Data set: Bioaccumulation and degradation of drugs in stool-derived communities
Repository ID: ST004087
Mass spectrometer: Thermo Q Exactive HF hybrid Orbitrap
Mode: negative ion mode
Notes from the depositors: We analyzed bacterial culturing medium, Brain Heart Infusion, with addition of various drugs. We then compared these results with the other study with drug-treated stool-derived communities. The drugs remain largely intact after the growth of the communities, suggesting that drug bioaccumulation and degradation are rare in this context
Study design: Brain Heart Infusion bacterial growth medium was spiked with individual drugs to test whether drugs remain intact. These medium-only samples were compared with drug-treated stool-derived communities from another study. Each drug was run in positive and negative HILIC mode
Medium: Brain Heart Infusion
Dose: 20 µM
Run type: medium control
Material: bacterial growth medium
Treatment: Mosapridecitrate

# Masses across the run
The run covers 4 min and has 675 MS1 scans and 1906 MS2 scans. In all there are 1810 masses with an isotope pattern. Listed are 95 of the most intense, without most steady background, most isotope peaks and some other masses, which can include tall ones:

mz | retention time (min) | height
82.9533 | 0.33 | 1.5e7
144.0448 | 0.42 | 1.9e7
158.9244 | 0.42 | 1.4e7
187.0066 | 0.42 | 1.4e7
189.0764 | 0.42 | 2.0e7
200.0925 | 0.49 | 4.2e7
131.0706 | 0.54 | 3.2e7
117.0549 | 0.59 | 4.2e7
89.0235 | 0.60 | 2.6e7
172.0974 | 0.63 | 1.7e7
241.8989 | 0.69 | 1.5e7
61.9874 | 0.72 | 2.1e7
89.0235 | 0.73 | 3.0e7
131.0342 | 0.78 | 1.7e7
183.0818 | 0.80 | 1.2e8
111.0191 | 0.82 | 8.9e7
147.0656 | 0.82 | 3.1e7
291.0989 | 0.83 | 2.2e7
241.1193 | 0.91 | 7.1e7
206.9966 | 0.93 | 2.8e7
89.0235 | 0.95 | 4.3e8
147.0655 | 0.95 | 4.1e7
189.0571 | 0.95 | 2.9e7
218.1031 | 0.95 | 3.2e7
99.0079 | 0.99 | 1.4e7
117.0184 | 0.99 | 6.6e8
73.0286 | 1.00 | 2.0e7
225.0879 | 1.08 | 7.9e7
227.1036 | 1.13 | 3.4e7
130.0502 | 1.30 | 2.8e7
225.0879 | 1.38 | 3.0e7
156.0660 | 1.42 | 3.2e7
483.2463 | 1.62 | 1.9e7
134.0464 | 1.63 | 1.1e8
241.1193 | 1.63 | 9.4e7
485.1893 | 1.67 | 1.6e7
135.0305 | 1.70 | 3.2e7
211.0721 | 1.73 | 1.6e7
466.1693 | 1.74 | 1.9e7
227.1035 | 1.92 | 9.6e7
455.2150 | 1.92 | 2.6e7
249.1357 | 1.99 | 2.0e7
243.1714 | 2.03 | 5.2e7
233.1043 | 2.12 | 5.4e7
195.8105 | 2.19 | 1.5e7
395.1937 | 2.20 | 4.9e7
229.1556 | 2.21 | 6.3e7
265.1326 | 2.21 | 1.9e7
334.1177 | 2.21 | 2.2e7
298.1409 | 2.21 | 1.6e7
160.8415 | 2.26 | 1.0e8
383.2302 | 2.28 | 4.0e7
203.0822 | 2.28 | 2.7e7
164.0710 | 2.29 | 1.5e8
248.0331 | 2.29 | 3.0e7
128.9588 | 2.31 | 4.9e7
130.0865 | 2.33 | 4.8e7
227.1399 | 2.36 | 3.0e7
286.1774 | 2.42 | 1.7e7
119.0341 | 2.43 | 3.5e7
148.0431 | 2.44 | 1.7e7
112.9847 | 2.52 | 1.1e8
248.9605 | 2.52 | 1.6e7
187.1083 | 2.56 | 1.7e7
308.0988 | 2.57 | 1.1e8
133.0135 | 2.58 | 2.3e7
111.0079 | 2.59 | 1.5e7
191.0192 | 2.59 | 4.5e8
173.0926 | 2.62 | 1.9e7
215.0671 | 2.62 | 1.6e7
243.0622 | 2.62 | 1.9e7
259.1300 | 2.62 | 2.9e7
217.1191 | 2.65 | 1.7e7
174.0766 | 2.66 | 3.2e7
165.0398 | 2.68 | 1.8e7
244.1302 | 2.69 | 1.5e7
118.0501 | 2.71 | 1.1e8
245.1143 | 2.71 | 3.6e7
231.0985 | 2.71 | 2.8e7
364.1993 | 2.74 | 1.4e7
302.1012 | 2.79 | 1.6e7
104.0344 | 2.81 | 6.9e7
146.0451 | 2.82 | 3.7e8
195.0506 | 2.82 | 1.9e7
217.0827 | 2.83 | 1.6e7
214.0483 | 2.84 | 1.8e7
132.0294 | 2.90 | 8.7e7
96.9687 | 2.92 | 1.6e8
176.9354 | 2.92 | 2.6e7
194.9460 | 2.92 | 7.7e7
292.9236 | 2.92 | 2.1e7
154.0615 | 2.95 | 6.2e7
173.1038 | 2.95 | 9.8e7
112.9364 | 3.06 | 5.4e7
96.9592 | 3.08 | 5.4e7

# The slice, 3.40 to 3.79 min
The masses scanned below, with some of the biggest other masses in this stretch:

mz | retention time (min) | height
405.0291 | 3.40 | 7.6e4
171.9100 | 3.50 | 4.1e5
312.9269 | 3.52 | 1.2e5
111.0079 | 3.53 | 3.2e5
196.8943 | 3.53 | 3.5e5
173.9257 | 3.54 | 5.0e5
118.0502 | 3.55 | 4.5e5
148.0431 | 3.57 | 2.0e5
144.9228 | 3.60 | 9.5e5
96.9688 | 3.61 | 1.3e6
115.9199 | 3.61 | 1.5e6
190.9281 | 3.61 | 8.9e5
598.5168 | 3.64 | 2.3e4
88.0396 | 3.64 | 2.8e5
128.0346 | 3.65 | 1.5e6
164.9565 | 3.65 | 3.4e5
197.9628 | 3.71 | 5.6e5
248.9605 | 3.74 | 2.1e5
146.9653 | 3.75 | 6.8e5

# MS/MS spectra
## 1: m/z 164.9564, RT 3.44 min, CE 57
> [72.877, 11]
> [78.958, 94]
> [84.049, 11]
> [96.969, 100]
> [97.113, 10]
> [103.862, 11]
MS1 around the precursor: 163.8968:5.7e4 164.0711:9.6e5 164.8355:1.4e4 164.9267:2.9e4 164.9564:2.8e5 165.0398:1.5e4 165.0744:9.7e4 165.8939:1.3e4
Likely inorganic or metal-containing ion.

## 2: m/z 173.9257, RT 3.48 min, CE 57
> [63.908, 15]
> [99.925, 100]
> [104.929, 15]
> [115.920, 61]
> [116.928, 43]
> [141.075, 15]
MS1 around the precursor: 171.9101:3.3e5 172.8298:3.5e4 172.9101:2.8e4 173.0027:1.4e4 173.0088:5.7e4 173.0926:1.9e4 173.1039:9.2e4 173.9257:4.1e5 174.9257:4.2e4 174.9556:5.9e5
Likely metal adduct ion.

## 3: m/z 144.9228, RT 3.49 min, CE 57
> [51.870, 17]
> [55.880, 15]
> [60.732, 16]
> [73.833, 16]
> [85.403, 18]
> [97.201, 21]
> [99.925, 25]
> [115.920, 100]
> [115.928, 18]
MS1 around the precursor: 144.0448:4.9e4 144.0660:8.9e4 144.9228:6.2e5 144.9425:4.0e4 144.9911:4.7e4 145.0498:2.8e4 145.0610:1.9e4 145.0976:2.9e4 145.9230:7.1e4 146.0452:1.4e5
Probably not a sample metabolite as such: iron adduct ion, FeC2HO4-. A better scan would help confirm this.

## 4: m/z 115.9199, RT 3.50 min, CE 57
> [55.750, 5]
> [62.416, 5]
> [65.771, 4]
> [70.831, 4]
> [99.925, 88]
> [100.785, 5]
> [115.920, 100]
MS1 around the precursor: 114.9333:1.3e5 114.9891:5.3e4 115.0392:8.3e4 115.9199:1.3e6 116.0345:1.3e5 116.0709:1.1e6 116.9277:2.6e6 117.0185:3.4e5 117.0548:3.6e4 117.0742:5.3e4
Likely inorganic or metal-containing ion. A better scan would help confirm this. The spectrum may be mixed.

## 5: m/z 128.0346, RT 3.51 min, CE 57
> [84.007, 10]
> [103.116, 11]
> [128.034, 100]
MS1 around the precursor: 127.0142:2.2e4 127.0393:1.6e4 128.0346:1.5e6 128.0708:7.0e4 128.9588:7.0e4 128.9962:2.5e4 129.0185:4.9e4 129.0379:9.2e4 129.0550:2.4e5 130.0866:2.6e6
The ion is C5H6NO3-. A better scan would help confirm this.

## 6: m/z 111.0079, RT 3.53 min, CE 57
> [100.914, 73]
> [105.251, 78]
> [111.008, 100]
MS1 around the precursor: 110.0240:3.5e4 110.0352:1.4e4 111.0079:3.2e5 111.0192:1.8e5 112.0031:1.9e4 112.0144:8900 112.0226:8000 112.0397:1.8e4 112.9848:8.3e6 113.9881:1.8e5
Best ion formula, uncertain: C5H3O3-. A better scan would help confirm this. Much of the strong signal is not assigned to this ion.

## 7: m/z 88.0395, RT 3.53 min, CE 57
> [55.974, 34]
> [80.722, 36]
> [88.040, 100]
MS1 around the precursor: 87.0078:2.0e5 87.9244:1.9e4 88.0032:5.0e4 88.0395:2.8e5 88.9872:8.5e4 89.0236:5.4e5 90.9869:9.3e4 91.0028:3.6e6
Best ion formula, uncertain: C3H6NO2-. May be an in-source fragment.

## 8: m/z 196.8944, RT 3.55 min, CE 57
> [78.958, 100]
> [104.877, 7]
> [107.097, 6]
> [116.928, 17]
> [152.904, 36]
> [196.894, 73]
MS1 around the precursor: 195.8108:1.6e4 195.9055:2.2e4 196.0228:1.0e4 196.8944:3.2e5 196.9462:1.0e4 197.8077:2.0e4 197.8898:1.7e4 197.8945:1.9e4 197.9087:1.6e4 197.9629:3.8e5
Precursor loses CO2 to 152.904. No confident formula. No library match.

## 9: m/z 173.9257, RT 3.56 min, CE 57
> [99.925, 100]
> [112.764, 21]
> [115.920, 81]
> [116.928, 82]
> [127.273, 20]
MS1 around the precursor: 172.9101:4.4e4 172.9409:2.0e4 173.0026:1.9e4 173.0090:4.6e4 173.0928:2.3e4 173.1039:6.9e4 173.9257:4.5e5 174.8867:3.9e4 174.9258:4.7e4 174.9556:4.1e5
Likely metal adduct ion.

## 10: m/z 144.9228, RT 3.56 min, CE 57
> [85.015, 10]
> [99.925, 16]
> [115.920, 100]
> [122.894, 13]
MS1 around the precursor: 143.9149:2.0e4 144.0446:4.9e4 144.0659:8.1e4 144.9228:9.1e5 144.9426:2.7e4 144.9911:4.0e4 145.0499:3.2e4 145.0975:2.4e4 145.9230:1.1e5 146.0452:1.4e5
Probably not a sample metabolite as such: iron adduct ion, FeC2HO4-. A better scan would help confirm this.

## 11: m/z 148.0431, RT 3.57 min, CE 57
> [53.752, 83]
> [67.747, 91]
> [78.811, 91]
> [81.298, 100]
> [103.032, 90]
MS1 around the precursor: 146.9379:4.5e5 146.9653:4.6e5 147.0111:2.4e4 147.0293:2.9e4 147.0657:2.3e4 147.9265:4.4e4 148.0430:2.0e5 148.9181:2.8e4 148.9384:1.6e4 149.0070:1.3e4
Best ion formula, uncertain: C5H8NO4-. The selected precursor is its M+2 isotope peak.

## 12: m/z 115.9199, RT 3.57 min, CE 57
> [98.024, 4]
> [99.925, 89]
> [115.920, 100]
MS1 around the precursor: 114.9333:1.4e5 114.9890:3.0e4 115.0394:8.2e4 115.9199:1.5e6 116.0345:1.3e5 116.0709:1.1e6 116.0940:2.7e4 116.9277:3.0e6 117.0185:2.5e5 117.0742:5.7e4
Likely inorganic or metal-containing ion. A better scan would help confirm this.

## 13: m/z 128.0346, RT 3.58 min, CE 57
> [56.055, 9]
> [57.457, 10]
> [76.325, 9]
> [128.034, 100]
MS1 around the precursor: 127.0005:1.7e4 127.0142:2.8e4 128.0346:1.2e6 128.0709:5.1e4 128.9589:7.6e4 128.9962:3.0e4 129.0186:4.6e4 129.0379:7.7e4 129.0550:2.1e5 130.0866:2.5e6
The ion is C5H6NO3-. A better scan would help confirm this.

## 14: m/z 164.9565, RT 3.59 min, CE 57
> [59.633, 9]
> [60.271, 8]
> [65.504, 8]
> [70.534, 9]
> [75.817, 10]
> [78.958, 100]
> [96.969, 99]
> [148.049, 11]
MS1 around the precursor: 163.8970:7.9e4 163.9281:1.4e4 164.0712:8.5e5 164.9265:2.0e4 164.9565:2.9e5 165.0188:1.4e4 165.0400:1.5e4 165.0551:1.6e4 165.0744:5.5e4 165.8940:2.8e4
Best ion formula, uncertain: C2H3ClNaO5-. This ion alone may not settle the call.
Fragment ions: m/z 96.969 CH2ClO3-; m/z 78.958 CClO2-

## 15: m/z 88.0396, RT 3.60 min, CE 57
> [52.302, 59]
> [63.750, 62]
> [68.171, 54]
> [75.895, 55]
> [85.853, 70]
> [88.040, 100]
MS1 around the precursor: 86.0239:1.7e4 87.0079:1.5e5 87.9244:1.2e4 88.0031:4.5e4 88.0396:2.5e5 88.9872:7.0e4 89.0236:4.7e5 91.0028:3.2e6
Best ion formula, uncertain: C3H6NO2-. May be an in-source fragment. Much of the strong signal is not assigned to this ion.

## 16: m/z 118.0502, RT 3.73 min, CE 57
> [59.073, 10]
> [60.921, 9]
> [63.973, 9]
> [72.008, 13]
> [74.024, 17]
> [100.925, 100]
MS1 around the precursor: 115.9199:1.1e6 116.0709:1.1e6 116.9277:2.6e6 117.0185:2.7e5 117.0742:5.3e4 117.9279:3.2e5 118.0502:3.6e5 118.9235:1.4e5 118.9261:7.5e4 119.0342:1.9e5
The ion is C4H8NO3-. A better scan would help confirm this. The spectrum may be mixed.

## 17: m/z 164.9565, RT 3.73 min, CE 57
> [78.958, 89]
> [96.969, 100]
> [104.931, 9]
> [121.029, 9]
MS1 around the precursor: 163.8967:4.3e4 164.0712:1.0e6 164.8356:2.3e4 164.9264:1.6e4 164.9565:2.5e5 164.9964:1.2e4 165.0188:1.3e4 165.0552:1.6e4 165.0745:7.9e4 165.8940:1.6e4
Best ion formula, uncertain: C2H3ClNaO5-. This ion alone may not settle the call.
Fragment ions: m/z 96.969 CH2ClO3-; m/z 78.958 CClO2-

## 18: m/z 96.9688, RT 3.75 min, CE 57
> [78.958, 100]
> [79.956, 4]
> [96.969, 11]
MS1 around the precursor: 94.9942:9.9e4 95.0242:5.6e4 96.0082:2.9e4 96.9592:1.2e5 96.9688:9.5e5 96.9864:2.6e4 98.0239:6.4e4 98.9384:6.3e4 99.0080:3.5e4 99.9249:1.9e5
Best ion formula, uncertain: CH2ClO3-. A better scan would help confirm this.
Fragment ions: m/z 96.969 CH2ClO3- precursor; m/z 78.958 CClO2-

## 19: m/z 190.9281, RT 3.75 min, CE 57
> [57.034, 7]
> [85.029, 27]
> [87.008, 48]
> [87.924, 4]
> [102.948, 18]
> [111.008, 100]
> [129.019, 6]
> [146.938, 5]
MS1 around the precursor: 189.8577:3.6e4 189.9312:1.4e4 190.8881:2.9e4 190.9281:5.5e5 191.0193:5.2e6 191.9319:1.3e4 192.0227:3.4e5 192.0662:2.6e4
Likely inorganic or metal-containing ion. A better scan would help confirm this. The spectrum may be mixed.

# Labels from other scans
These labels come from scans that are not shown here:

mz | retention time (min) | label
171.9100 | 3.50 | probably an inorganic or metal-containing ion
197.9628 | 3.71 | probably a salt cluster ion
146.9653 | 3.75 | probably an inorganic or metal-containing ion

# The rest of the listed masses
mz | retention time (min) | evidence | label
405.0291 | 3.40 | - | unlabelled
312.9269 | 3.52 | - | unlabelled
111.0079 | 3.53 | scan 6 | tentatively C5H3O3- (the spectrum may be mixed)
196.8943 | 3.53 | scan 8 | unlabelled
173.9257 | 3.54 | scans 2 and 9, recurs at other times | probably a metal adduct ion (perhaps background, or a peak's tail)
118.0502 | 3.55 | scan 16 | probably C4H8NO3- (the spectrum may be mixed)
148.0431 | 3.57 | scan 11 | perhaps an isotope peak of C5H8NO4-
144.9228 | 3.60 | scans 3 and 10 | probably an iron adduct ion
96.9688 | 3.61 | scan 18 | tentatively CH2ClO3-
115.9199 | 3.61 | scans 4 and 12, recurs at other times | probably an inorganic or metal-containing ion (perhaps background, or a peak's tail)
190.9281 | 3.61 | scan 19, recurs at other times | probably an inorganic or metal-containing ion (perhaps background, or a peak's tail)
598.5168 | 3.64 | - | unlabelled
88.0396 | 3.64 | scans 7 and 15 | tentatively C3H6NO2-
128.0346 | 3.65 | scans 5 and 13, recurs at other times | probably C5H6NO3- (perhaps background, or a peak's tail)
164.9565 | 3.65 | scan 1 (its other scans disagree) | probably an inorganic or metal-containing ion
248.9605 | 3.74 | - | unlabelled